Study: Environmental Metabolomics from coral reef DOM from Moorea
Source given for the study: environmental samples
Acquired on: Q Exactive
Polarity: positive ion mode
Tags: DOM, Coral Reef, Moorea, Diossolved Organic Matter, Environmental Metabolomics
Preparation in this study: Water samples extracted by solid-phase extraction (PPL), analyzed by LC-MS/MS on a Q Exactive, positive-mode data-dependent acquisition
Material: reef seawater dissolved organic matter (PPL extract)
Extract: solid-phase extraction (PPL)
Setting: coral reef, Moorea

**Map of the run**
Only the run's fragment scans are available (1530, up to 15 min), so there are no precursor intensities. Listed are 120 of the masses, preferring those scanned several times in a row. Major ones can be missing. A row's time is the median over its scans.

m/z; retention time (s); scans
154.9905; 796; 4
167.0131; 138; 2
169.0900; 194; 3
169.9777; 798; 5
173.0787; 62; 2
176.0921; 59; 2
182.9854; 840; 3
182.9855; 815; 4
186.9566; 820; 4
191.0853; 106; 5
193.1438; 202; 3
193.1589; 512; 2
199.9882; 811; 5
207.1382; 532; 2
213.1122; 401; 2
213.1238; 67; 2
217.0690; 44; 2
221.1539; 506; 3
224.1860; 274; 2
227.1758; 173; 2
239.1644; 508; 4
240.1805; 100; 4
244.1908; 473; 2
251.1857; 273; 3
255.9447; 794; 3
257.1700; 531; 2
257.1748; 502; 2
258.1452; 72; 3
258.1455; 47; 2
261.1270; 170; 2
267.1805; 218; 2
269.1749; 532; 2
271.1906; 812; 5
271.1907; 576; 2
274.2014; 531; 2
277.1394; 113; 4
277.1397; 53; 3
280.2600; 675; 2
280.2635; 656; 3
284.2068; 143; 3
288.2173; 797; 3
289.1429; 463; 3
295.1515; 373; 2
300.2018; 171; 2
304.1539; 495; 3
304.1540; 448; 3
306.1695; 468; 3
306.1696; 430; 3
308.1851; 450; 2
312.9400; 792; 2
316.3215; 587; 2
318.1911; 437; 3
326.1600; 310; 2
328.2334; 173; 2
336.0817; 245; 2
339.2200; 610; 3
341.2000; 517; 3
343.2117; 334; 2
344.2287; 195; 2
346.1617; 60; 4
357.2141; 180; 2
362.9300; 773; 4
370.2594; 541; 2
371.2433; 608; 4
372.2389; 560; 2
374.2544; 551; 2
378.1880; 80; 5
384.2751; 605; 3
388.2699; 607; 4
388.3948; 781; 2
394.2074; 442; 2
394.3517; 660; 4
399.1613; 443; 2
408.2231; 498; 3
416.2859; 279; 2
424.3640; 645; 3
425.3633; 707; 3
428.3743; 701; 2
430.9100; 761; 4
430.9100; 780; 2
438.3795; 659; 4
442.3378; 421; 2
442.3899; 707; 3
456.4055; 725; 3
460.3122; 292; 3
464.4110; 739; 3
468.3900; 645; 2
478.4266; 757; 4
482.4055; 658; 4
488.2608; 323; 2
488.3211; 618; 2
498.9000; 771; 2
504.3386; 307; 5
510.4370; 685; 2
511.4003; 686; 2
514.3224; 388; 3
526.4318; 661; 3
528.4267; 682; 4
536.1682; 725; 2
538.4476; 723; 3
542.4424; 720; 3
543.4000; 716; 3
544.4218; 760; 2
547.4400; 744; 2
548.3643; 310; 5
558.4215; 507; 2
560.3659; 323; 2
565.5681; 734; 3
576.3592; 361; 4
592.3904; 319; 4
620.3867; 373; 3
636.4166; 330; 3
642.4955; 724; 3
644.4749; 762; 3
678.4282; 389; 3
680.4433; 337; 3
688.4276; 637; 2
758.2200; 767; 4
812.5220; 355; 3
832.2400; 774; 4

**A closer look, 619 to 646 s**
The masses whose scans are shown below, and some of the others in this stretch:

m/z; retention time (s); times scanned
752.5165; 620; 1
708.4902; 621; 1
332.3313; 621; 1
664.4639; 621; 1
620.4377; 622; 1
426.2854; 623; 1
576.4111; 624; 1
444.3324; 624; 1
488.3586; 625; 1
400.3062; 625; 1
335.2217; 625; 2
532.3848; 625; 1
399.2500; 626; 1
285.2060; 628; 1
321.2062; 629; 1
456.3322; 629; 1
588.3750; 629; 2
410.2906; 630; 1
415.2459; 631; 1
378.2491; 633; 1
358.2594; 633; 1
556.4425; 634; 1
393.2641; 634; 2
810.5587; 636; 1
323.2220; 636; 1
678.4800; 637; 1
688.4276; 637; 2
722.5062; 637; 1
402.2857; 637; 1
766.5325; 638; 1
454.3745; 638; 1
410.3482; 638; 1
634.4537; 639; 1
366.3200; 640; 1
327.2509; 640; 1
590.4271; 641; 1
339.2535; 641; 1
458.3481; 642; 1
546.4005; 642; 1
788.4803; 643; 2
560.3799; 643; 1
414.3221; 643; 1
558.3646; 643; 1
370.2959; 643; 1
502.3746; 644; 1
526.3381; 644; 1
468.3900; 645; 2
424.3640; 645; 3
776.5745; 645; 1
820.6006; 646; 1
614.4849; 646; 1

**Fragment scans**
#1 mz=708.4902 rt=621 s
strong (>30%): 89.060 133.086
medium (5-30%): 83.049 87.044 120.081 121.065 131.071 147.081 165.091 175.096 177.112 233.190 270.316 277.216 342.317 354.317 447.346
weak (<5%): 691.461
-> Composition C36H70NO12+; not identified further. (p = 0.99).
Peaks:
- 83.049 C5H7O+
- 87.044 C4H7O2+
- 89.060 C4H9O2+
- 121.065 C8H9O+
- 131.071 C6H11O3+
- 133.086 C6H13O3+
- 147.081 C10H11O+
- 165.091 C10H13O2+
- 175.096 C8H15O4+
- 177.112 C8H17O4+
- 233.190 C16H25O+
- 270.316 C18H40N+
- 277.216 C18H29O2+
- 342.317 C24H40N+
- 354.317 C25H40N+

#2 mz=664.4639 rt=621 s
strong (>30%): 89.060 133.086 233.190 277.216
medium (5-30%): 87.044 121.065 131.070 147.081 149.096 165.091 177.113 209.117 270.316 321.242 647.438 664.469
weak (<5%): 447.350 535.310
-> Level 3: related to the [M+NH4]+ ion of Nonoxynol-9, CCCCCCCCCc1ccc(OCCOCCOCCOCCOCCOCCOCCOCCOCCO)cc1, with +CH2O (+30.0106 Da). 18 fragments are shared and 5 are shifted. That gives C34H62O11 ([M+NH4]+). Treat the relationship as a lead only.
Peaks:
- 87.044 C4H7O2+
- 89.060 C4H9O2+
- 121.065 C8H9O+
- 131.070 C6H11O3+
- 133.086 C6H13O3+
- 147.081 C10H11O+
- 149.096 C10H13O+
- 165.091 C10H13O2+
- 177.113 C8H17O4+
- 209.117 C12H17O3+
- 277.216 C18H29O2+
- 321.242 C20H33O3+
- 647.438 C34H63O11+ (loss of NH3)
- 664.469 precursor

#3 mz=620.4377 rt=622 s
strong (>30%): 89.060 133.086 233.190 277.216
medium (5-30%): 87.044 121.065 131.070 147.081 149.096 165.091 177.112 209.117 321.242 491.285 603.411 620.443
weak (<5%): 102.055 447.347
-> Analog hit: Nonoxynol-9 | CCCCCCCCCc1ccc(OCCOCCOCCOCCOCCOCCOCCOCCOCCO)cc1 | [M+NH4]+ | delta -14.0157 | -CH2. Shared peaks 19, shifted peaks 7. Ion C32H62NO10+, neutral C32H58O10. Probably one CH2 fewer (demethylated form or lower homolog); the site is not known. Treat the relationship as a lead only.
Peaks:
- 87.044 C4H7O2+
- 89.060 C4H9O2+
- 121.065 C8H9O+
- 131.070 C6H11O3+
- 133.086 C6H13O3+
- 147.081 C10H11O+
- 149.096 C10H13O+
- 165.091 C10H13O2+
- 177.112 C8H17O4+
- 209.117 C12H17O3+
- 233.190 C16H25O+
- 277.216 C18H29O2+
- 321.242 C20H33O3+
- 491.285 C24H43O10+
- 603.411 C32H59O10+ (loss of NH3)
- 620.443 precursor

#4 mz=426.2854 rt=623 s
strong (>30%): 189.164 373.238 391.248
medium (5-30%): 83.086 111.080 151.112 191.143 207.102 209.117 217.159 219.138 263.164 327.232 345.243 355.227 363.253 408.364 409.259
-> Likely formula C23H36O6 ([M+NH4]+, ion C23H40NO6+). (p = 0.99).
Peaks:
- 83.086 C6H11+
- 111.080 C7H11O+
- 151.112 C10H15O+
- 189.164 C14H21+
- 191.143 C13H19O+
- 207.102 C12H15O3+
- 209.117 C12H17O3+
- 217.159 C15H21O+
- 219.138 C14H19O2+
- 263.164 C16H23O3+
- 327.232 C22H31O2+
- 345.243 C22H33O3+
- 355.227 C23H31O3+
- 363.253 C22H35O4+ (loss of CH5NO2)
- 373.238 C23H33O4+ (loss of 2 H2O + NH3)
- 391.248 C23H35O5+ (loss of H2O + NH3)
- 409.259 C23H37O6+ (loss of NH3)

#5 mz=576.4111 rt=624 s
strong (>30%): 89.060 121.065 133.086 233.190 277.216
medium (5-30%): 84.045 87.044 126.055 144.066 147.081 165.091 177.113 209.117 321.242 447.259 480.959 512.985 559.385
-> Composition C30H58NO9+; not identified further. (p = 1.00).
Peaks:
- 87.044 C4H7O2+
- 89.060 C4H9O2+
- 121.065 C8H9O+
- 133.086 C6H13O3+
- 147.081 C10H11O+
- 165.091 C10H13O2+
- 177.113 C8H17O4+
- 209.117 C12H17O3+
- 233.190 C16H25O+
- 277.216 C18H29O2+
- 447.259 C22H39O9+
- 559.385 C30H55O9+ (loss of NH3)

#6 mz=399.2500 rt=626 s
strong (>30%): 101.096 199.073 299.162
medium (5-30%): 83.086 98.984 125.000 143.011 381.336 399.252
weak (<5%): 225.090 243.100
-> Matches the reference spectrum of Tri(butoxyethyl)phosphate. Formula C18H39O7P, ion [M+H]+, structure CCCCOCCOP(=O)(OCCOCCCC)OCCOCCCC. Compound class: Organic acids and derivatives > Organic phosphoric acids and derivatives.
Peaks:
- 83.086 C6H11+
- 98.984 H4O4P+
- 101.096 C6H13O+
- 125.000 C2H6O4P+
- 143.011 C2H8O5P+
- 199.073 C6H16O5P+
- 225.090 C8H18O5P+
- 243.100 C8H20O6P+
- 299.162 C12H28O6P+
- 399.252 precursor

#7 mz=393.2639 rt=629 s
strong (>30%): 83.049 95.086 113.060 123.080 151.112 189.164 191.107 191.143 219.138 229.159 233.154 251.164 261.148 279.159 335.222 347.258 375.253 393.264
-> Composition C23H37O5+; not identified further. (p = 1.00).
Peaks:
- 83.049 C5H7O+
- 95.086 C7H11+
- 113.060 C6H9O2+
- 123.080 C8H11O+
- 151.112 C10H15O+
- 189.164 C14H21+
- 191.107 C12H15O2+
- 191.143 C13H19O+
- 219.138 C14H19O2+
- 229.159 C16H21O+
- 233.154 C15H21O2+
- 251.164 C15H23O3+
- 261.148 C16H21O3+
- 279.159 C16H23O4+
- 335.222 C20H31O4+ (loss of C3H6O)
- 347.258 C22H35O3+ (loss of CH2O2)
- 375.253 C23H35O4+ (loss of H2O)
- 393.264 precursor

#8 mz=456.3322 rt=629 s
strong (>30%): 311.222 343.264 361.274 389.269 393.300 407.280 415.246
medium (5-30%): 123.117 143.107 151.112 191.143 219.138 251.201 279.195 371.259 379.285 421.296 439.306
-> Likely formula C25H42O6 ([M+NH4]+, ion C25H46NO6+). (p = 0.99).
Peaks:
- 123.117 C9H15+
- 143.107 C8H15O2+
- 151.112 C10H15O+
- 191.143 C13H19O+
- 219.138 C14H19O2+
- 251.201 C16H27O2+
- 279.195 C17H27O3+
- 311.222 C18H31O4+
- 343.264 C23H35O2+
- 361.274 C23H37O3+
- 371.259 C24H35O3+
- 379.285 C23H39O4+ (loss of C2H7NO2)
- 389.269 C24H37O4+
- 393.300 C24H41O4+ (loss of CH5NO2)
- 407.280 C24H39O5+
- 421.296 C25H41O5+ (loss of H2O + NH3)
- 439.306 C25H43O6+ (loss of NH3)

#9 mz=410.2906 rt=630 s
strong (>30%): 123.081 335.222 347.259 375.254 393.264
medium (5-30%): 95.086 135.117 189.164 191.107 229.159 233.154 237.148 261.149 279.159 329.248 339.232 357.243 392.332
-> Likely formula C23H36O5 ([M+NH4]+, ion C23H40NO5+). (p = 0.98).
Peaks:
- 95.086 C7H11+
- 123.081 C8H11O+
- 135.117 C10H15+
- 189.164 C14H21+
- 191.107 C12H15O2+
- 233.154 C15H21O2+
- 237.148 C14H21O3+
- 279.159 C16H23O4+
- 329.248 C22H33O2+
- 335.222 C20H31O4+ (loss of C3H9NO)
- 339.232 C23H31O2+
- 347.259 C22H35O3+ (loss of CH5NO2)
- 357.243 C23H33O3+ (loss of 2 H2O + NH3)
- 375.254 C23H35O4+ (loss of H2O + NH3)
- 393.264 C23H37O5+ (loss of NH3)

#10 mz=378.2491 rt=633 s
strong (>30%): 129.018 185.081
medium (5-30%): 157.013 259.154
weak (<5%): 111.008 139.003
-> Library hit: Tributyl citrate; C18H32O7; [M+NH4]+; CCCCOC(=O)CC(O)(CC(=O)OCCCC)C(=O)OCCCC. Belongs to Organic acids and derivatives / Carboxylic acids and derivatives.
Peaks:
- 111.008 C5H3O3+
- 129.018 C5H5O4+
- 157.013 C6H5O5+
- 185.081 C9H13O4+
- 259.154 C13H23O5+

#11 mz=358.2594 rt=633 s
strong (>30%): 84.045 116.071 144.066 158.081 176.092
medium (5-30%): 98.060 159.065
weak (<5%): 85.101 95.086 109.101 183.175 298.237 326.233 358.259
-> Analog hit: aminoadipic-acid-C12:0 | CCCCCCCCCCCC(=O)NC(CCCC(=O)O)C(=O)O | [M+H]+ | delta +14.0157 | +CH2. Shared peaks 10, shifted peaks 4. Likely C19H35NO5, observed as [M+H]+. Likely change: one more CH2 (methylated form or homolog).
Peaks:
- 84.045 C4H6NO+
- 85.101 C6H13+
- 95.086 C7H11+
- 98.060 C5H8NO+
- 109.101 C8H13+
- 116.071 C5H10NO2+
- 144.066 C6H10NO3+
- 158.081 C7H12NO3+
- 159.065 C7H11O4+
- 176.092 C7H14NO4+
- 183.175 C12H23O+
- 298.237 C17H32NO3+ (loss of C2H4O2)
- 326.233 C18H32NO4+ (loss of CH4O)
- 358.259 precursor

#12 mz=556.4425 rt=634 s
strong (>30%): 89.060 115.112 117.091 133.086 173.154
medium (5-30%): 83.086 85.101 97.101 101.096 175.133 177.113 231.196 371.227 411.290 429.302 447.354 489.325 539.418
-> Likely formula C28H58O9 ([M+NH4]+, ion C28H62NO9+). (p = 0.97). Likely class: Organooxygen compounds.
Peaks:
- 83.086 C6H11+
- 85.101 C6H13+
- 89.060 C4H9O2+
- 97.101 C7H13+
- 101.096 C6H13O+
- 115.112 C7H15O+
- 117.091 C6H13O2+
- 133.086 C6H13O3+
- 173.154 C10H21O2+
- 175.133 C9H19O3+
- 177.113 C8H17O4+
- 231.196 C13H27O3+
- 371.227 C16H35O9+

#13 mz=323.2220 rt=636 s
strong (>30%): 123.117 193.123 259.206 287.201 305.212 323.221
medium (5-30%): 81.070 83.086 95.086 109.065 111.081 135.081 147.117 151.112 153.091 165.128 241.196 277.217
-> Composition C19H31O4+; not identified further. (p = 0.99).
Peaks:
- 81.070 C6H9+
- 83.086 C6H11+
- 95.086 C7H11+
- 109.065 C7H9O+
- 111.081 C7H11O+
- 123.117 C9H15+
- 135.081 C9H11O+
- 147.117 C11H15+
- 151.112 C10H15O+
- 153.091 C9H13O2+
- 165.128 C11H17O+
- 193.123 C12H17O2+
- 241.196 C18H25+
- 259.206 C18H27O+ (loss of CH2O2 + H2O)
- 277.217 C18H29O2+ (loss of CH2O2)
- 287.201 C19H27O2+ (loss of 2 H2O)
- 305.212 C19H29O3+ (loss of H2O)
- 323.221 precursor

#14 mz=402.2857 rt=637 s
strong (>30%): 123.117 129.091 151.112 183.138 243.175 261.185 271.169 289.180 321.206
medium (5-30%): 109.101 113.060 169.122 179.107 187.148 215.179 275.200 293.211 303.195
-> Likely formula C21H36O6 ([M+NH4]+, ion C21H40NO6+). (p = 0.97).
Peaks:
- 109.101 C8H13+
- 113.060 C6H9O2+
- 123.117 C9H15+
- 129.091 C7H13O2+
- 151.112 C10H15O+
- 169.122 C10H17O2+
- 179.107 C11H15O2+
- 183.138 C11H19O2+
- 187.148 C14H19+
- 215.179 C16H23+
- 271.169 C18H23O2+
- 275.200 C18H27O2+
- 289.180 C18H25O3+
- 293.211 C18H29O3+
- 303.195 C19H27O3+
- 321.206 C19H29O4+

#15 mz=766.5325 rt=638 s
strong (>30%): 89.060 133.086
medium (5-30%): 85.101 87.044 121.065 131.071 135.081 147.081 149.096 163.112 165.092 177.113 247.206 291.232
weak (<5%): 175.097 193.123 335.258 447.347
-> Tentatively CCCCCCCCCc1ccc(OCCOCCOCCOCCOCCOCCOCCOCCOCCOCCOCCOCCO)cc1 or a related isomer (C39H72O13, [M+NH4]+). (p = 0.52).
Peaks:
- 85.101 C6H13+
- 87.044 C4H7O2+
- 89.060 C4H9O2+
- 121.065 C8H9O+
- 131.071 C6H11O3+
- 133.086 C6H13O3+
- 135.081 C9H11O+
- 147.081 C10H11O+
- 149.096 C10H13O+
- 163.112 C11H15O+
- 165.092 C10H13O2+
- 175.097 C8H15O4+
- 177.113 C8H17O4+
- 247.206 C17H27O+
- 291.232 C19H31O2+
- 335.258 C21H35O3+
Candidates for C39H72O13 [M+NH4]+, with the chance of each:
- CCCCCCCCCc1ccc(OCCOCCOCCOCCOCCOCCOCCOCCOCCOCCOCCOCCO)cc1 (33%)
- CCCCCCC(C)(C)c1ccc(OCCOCCOCCOCCOCCOCCOCCOCCOCCOCCOCCOCCO)cc1 (4%)
- other (63%)

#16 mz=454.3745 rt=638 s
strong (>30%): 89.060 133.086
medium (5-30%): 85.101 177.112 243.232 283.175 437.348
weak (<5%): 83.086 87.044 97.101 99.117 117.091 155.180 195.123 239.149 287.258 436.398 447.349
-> Tentatively CCCCCCCCCCCOCCOCCOCCOCCOCCOCCO or a related isomer (C23H48O7, [M+NH4]+). (p = 0.66). Likely class: Organooxygen compounds.
Peaks:
- 85.101 C6H13+
- 89.060 C4H9O2+
- 133.086 C6H13O3+
- 177.112 C8H17O4+
- 243.232 C15H31O2+
- 283.175 C12H27O7+
- 437.348 C23H49O7+ (loss of NH3)

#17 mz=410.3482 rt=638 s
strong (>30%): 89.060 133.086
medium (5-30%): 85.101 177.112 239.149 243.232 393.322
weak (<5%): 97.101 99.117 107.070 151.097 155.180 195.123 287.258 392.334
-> Tentatively 2-[2-[2-[2-(2-undecoxyethoxy)ethoxy]ethoxy]ethoxy]ethanol, CCCCCCCCCCCOCCOCCOCCOCCOCCO or a related isomer (C21H44O6, [M+NH4]+). (p = 0.66). Likely class: Organooxygen compounds.
Peaks:
- 85.101 C6H13+
- 151.097 C6H15O4+
- 239.149 C10H23O6+
- 393.322 C21H45O6+ (loss of NH3)

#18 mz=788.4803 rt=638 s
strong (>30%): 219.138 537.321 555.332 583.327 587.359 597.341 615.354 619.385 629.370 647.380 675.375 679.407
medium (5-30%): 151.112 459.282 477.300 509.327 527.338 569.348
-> By mass alone: 151.112 C10H15O+. Formula: undetermined. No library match.

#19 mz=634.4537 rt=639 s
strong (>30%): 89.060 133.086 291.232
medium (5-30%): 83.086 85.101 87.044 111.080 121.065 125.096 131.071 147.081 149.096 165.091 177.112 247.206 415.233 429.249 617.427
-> [M+NH4]+ of C33H60O10. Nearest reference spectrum Nonoxynol-9, C(CCCC)CCCCc1ccc(OCCOCCOCCOCCOCCOCCOCCOCCOCCO)cc1; the fit is partial, so an isomer is as likely. (Phenol ethers).
Peaks:
- 85.101 C6H13+
- 87.044 C4H7O2+
- 89.060 C4H9O2+
- 121.065 C8H9O+
- 131.071 C6H11O3+
- 133.086 C6H13O3+
- 147.081 C10H11O+
- 149.096 C10H13O+
- 165.091 C10H13O2+
- 177.112 C8H17O4+
- 247.206 C17H27O+
- 291.232 C19H31O2+
- 617.427 C33H61O10+ (loss of NH3)

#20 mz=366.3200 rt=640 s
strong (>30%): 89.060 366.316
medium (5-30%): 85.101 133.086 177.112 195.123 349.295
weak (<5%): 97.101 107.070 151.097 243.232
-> By mass alone: 151.097 C6H15O4+, 133.086 C6H13O3+, 107.070 C4H11O3+, 89.060 C4H9O2+, 85.101 C6H13+. Formula: undetermined. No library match.

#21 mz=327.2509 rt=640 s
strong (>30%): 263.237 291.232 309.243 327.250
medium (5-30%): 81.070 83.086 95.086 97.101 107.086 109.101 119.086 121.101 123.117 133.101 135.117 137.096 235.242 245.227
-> Composition C17H36NaO4+; not identified further. This ion alone may not settle the call.

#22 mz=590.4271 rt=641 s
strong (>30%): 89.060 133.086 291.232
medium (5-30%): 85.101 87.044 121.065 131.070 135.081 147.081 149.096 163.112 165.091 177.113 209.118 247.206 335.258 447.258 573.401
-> Tentatively CCCCCCCCCc1ccc(OCCOCCOCCOCCOCCOCCOCCOCCO)cc1 or a related isomer (C31H56O9, [M+NH4]+). (p = 0.52). Likely class: Phenol ethers.
Peaks:
- 85.101 C6H13+
- 87.044 C4H7O2+
- 121.065 C8H9O+
- 131.070 C6H11O3+
- 135.081 C9H11O+
- 147.081 C10H11O+
- 149.096 C10H13O+
- 163.112 C11H15O+
- 165.091 C10H13O2+
- 209.118 C12H17O3+
- 247.206 C17H27O+
- 291.232 C19H31O2+
- 447.258 C22H39O9+
- 573.401 C31H57O9+ (loss of NH3)
Candidates for C31H56O9 [M+NH4]+, with the chance of each:
- CCCCCCCCCc1ccc(OCCOCCOCCOCCOCCOCCOCCOCCO)cc1 (30%)
- CCCCCCC(C)(C)c1ccc(OCCOCCOCCOCCOCCOCCOCCOCCO)cc1 (20%)
- other (50%)

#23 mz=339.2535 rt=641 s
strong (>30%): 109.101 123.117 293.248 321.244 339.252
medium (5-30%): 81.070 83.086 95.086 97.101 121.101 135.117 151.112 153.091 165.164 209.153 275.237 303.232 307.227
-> Likely formula C20H34O4 ([M+H]+, ion C20H35O4+). (p = 0.81).
Peaks:
- 81.070 C6H9+
- 83.086 C6H11+
- 95.086 C7H11+
- 97.101 C7H13+
- 109.101 C8H13+
- 121.101 C9H13+
- 123.117 C9H15+
- 135.117 C10H15+
- 151.112 C10H15O+
- 153.091 C9H13O2+
- 165.164 C12H21+
- 209.153 C13H21O2+
- 275.237 C19H31O+ (loss of CH2O2 + H2O)
- 293.248 C19H33O2+ (loss of CH2O2)
- 303.232 C20H31O2+ (loss of 2 H2O)
- 307.227 C19H31O3+ (loss of CH4O)
- 321.244 C20H33O3+ (loss of H2O)
- 339.252 precursor

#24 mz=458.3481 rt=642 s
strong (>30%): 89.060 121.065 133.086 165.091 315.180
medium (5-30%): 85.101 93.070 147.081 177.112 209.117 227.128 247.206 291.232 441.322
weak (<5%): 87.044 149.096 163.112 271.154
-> Likely formula C25H44O6 ([M+NH4]+, ion C25H48NO6+). (p = 1.00). Likely class: Benzene and substituted derivatives.
Peaks:
- 85.101 C6H13+
- 87.044 C4H7O2+
- 93.070 C7H9+
- 121.065 C8H9O+
- 147.081 C10H11O+
- 165.091 C10H13O2+
- 209.117 C12H17O3+
- 227.128 C12H19O4+
- 247.206 C17H27O+
- 271.154 C14H23O5+
- 315.180 C16H27O6+
- 441.322 C25H45O6+ (loss of NH3)
Candidates for C25H44O6 [M+NH4]+, with the chance of each:
- CCCCCCC(C)(C)c1ccc(OCCOCCOCCOCCOCCO)cc1 (28%)
- CCCCCCCCCc1ccc(OCCOCCOCCOCCOCCO)cc1 (14%)
- other (58%)

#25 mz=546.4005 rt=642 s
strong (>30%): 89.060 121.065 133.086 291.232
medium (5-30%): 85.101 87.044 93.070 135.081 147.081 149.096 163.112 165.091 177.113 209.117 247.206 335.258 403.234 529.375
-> Tentatively CCCCCCCCCc1ccc(OCCOCCOCCOCCOCCOCCOCCO)cc1 or a related isomer (C29H52O8, [M+NH4]+). (p = 0.52). Likely class: Benzene and substituted derivatives.
Peaks:
- 85.101 C6H13+
- 87.044 C4H7O2+
- 93.070 C7H9+
- 121.065 C8H9O+
- 135.081 C9H11O+
- 147.081 C10H11O+
- 149.096 C10H13O+
- 163.112 C11H15O+
- 165.091 C10H13O2+
- 209.117 C12H17O3+
- 247.206 C17H27O+
- 291.232 C19H31O2+
- 403.234 C20H35O8+
- 529.375 C29H53O8+ (loss of NH3)
Candidates for C29H52O8 [M+NH4]+, with the chance of each:
- CCCCCCCCCc1ccc(OCCOCCOCCOCCOCCOCCOCCO)cc1 (22%)
- CCCCCCC(C)(C)c1ccc(OCCOCCOCCOCCOCCOCCOCCO)cc1 (18%)
- other (60%)

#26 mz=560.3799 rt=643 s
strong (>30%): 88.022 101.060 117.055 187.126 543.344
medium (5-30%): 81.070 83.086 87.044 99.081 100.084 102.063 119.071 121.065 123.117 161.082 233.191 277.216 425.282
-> Likely formula C29H50O9 ([M+NH4]+, ion C29H54NO9+). (p = 0.80).
Peaks:
- 81.070 C6H9+
- 83.086 C6H11+
- 87.044 C4H7O2+
- 99.081 C6H11O+
- 101.060 C5H9O2+
- 117.055 C5H9O3+
- 119.071 C5H11O3+
- 121.065 C8H9O+
- 123.117 C9H15+
- 161.082 C7H13O4+
- 233.191 C16H25O+
- 277.216 C18H29O2+

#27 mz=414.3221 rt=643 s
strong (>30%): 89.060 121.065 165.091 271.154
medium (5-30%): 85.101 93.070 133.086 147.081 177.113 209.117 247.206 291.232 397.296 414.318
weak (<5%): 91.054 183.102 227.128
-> Likely formula C23H40O5 ([M+NH4]+, ion C23H44NO5+). (p = 1.00).
Peaks:
- 85.101 C6H13+
- 93.070 C7H9+
- 121.065 C8H9O+
- 147.081 C10H11O+
- 165.091 C10H13O2+
- 183.102 C10H15O3+
- 209.117 C12H17O3+
- 271.154 C14H23O5+
- 397.296 C23H41O5+ (loss of NH3)
- 414.318 precursor

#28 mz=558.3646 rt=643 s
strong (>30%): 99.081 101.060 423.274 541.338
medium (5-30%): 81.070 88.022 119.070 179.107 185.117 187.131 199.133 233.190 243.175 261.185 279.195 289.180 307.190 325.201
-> Likely formula C29H48O9 ([M+NH4]+, ion C29H52NO9+). (p = 0.96).
Peaks:
- 81.070 C6H9+
- 99.081 C6H11O+
- 101.060 C5H9O2+
- 119.070 C5H11O3+
- 179.107 C11H15O2+
- 185.117 C10H17O3+
- 199.133 C11H19O3+
- 233.190 C16H25O+
- 243.175 C17H23O+
- 261.185 C17H25O2+
- 279.195 C17H27O3+
- 289.180 C18H25O3+
- 307.190 C18H27O4+
- 325.201 C18H29O5+
- 423.274 C24H39O6+
- 541.338 C29H49O9+ (loss of NH3)

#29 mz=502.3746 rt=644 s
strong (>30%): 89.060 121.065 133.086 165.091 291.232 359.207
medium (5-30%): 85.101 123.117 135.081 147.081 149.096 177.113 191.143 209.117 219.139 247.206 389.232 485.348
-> Composition C27H52NO7+; not identified further. (p = 1.00). Likely class: Benzene and substituted derivatives.
Peaks:
- 85.101 C6H13+
- 121.065 C8H9O+
- 123.117 C9H15+
- 135.081 C9H11O+
- 147.081 C10H11O+
- 149.096 C10H13O+
- 165.091 C10H13O2+
- 191.143 C13H19O+
- 209.117 C12H17O3+
- 219.139 C14H19O2+
- 247.206 C17H27O+
- 359.207 C18H31O7+
- 485.348 C27H49O7+ (loss of NH3)

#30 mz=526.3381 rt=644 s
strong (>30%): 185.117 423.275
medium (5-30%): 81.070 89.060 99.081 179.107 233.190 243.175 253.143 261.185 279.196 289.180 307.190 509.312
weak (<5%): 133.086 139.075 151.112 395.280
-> Likely formula C28H44O8 ([M+NH4]+, ion C28H48NO8+). (p = 0.93).
Peaks:
- 81.070 C6H9+
- 99.081 C6H11O+
- 139.075 C8H11O2+
- 151.112 C10H15O+
- 179.107 C11H15O2+
- 185.117 C10H17O3+
- 233.190 C16H25O+
- 243.175 C17H23O+
- 253.143 C14H21O4+
- 261.185 C17H25O2+
- 279.196 C17H27O3+
- 289.180 C18H25O3+
- 307.190 C18H27O4+
- 395.280 C23H39O5+
- 423.275 C24H39O6+
- 509.312 C28H45O8+ (loss of NH3)

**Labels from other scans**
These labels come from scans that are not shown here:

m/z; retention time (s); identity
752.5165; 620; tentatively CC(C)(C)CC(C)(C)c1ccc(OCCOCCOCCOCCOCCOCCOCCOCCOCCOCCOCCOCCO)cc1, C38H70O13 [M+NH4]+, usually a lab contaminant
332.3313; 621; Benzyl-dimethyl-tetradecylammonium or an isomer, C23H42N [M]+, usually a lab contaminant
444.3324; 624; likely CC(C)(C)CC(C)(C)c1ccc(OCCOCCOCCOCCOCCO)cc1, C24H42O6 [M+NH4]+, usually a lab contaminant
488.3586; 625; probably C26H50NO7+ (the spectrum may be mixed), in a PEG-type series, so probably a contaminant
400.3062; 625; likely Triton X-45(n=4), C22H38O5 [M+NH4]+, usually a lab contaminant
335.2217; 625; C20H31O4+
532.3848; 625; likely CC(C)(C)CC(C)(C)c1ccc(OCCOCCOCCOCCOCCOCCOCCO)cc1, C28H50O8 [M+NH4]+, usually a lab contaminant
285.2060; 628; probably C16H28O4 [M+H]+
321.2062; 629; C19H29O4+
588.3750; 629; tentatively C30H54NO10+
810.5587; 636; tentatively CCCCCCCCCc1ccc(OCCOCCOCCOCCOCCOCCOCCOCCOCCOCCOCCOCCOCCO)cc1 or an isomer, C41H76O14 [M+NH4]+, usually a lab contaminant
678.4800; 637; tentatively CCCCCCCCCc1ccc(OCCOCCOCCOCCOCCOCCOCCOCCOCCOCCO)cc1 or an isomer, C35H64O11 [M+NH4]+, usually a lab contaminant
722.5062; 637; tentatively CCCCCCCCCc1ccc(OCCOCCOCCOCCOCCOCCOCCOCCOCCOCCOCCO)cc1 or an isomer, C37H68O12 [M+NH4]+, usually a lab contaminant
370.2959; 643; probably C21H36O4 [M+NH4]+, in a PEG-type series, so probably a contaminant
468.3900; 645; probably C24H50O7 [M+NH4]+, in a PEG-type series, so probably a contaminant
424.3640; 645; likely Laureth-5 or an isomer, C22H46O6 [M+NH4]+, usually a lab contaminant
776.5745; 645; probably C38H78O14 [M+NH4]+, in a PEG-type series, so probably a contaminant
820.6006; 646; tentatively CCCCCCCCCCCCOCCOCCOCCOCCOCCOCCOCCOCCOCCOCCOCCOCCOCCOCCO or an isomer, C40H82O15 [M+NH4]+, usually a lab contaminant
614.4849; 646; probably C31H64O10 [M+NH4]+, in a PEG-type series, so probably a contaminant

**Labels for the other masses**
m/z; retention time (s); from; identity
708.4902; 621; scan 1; C36H70NO12+, in a PEG-type series, so probably a contaminant
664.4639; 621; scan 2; probably C34H62O11 [M+NH4]+, in a PEG-type series, so probably a contaminant
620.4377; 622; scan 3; probably C32H58O10 [M+NH4]+, in a PEG-type series, so probably a contaminant
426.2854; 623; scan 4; probably C23H36O6 [M+NH4]+
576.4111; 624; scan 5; C30H58NO9+, in a PEG-type series, so probably a contaminant
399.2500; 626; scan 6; putatively Tri(butoxyethyl)phosphate, C18H39O7P [M+H]+, usually a lab contaminant
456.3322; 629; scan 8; probably C25H42O6 [M+NH4]+
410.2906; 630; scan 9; probably C23H36O5 [M+NH4]+
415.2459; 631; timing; probably [M+Na]+ of the molecule that gives 410.2906 (C23H36O5)
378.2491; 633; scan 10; putatively Tributyl citrate, C18H32O7 [M+NH4]+, usually a lab contaminant
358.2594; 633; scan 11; probably C19H35NO5 [M+H]+
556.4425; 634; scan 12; probably C28H58O9 [M+NH4]+, in a PEG-type series, so probably a contaminant
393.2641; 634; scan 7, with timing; probably [M+H]+ of the molecule that gives 410.2906 (C23H36O5)
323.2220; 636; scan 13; C19H31O4+
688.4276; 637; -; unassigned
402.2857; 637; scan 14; probably C21H36O6 [M+NH4]+
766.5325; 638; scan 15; tentatively CCCCCCCCCc1ccc(OCCOCCOCCOCCOCCOCCOCCOCCOCCOCCOCCOCCO)cc1 or an isomer, C39H72O13 [M+NH4]+, usually a lab contaminant
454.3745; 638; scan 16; tentatively CCCCCCCCCCCOCCOCCOCCOCCOCCOCCO or an isomer, C23H48O7 [M+NH4]+, usually a lab contaminant
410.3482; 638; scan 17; tentatively 2-[2-[2-[2-(2-undecoxyethoxy)ethoxy]ethoxy]ethoxy]ethanol or an isomer, C21H44O6 [M+NH4]+, usually a lab contaminant
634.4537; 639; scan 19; tentatively Nonoxynol-9 or an isomer, C33H60O10 [M+NH4]+, usually a lab contaminant
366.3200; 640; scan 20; unassigned
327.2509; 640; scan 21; probably C17H36NaO4+
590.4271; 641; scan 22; tentatively CCCCCCCCCc1ccc(OCCOCCOCCOCCOCCOCCOCCOCCO)cc1 or an isomer, C31H56O9 [M+NH4]+, usually a lab contaminant
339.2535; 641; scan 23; probably C20H34O4 [M+H]+
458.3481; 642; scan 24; probably C25H44O6 [M+NH4]+, in a PEG-type series, so probably a contaminant
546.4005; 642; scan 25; tentatively CCCCCCCCCc1ccc(OCCOCCOCCOCCOCCOCCOCCO)cc1 or an isomer, C29H52O8 [M+NH4]+, usually a lab contaminant
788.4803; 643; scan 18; unassigned
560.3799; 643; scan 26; probably C29H50O9 [M+NH4]+
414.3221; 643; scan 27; probably C23H40O5 [M+NH4]+, in a PEG-type series, so probably a contaminant
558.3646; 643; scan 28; probably C29H48O9 [M+NH4]+
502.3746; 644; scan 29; C27H52NO7+, in a PEG-type series, so probably a contaminant
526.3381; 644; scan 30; probably C28H44O8 [M+NH4]+

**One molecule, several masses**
- At 630 s, 3 masses probably come from one molecule, C23H36O5: 410.2906 [M+NH4]+, 393.2641 [M+H]+ and 415.2459 [M+Na]+.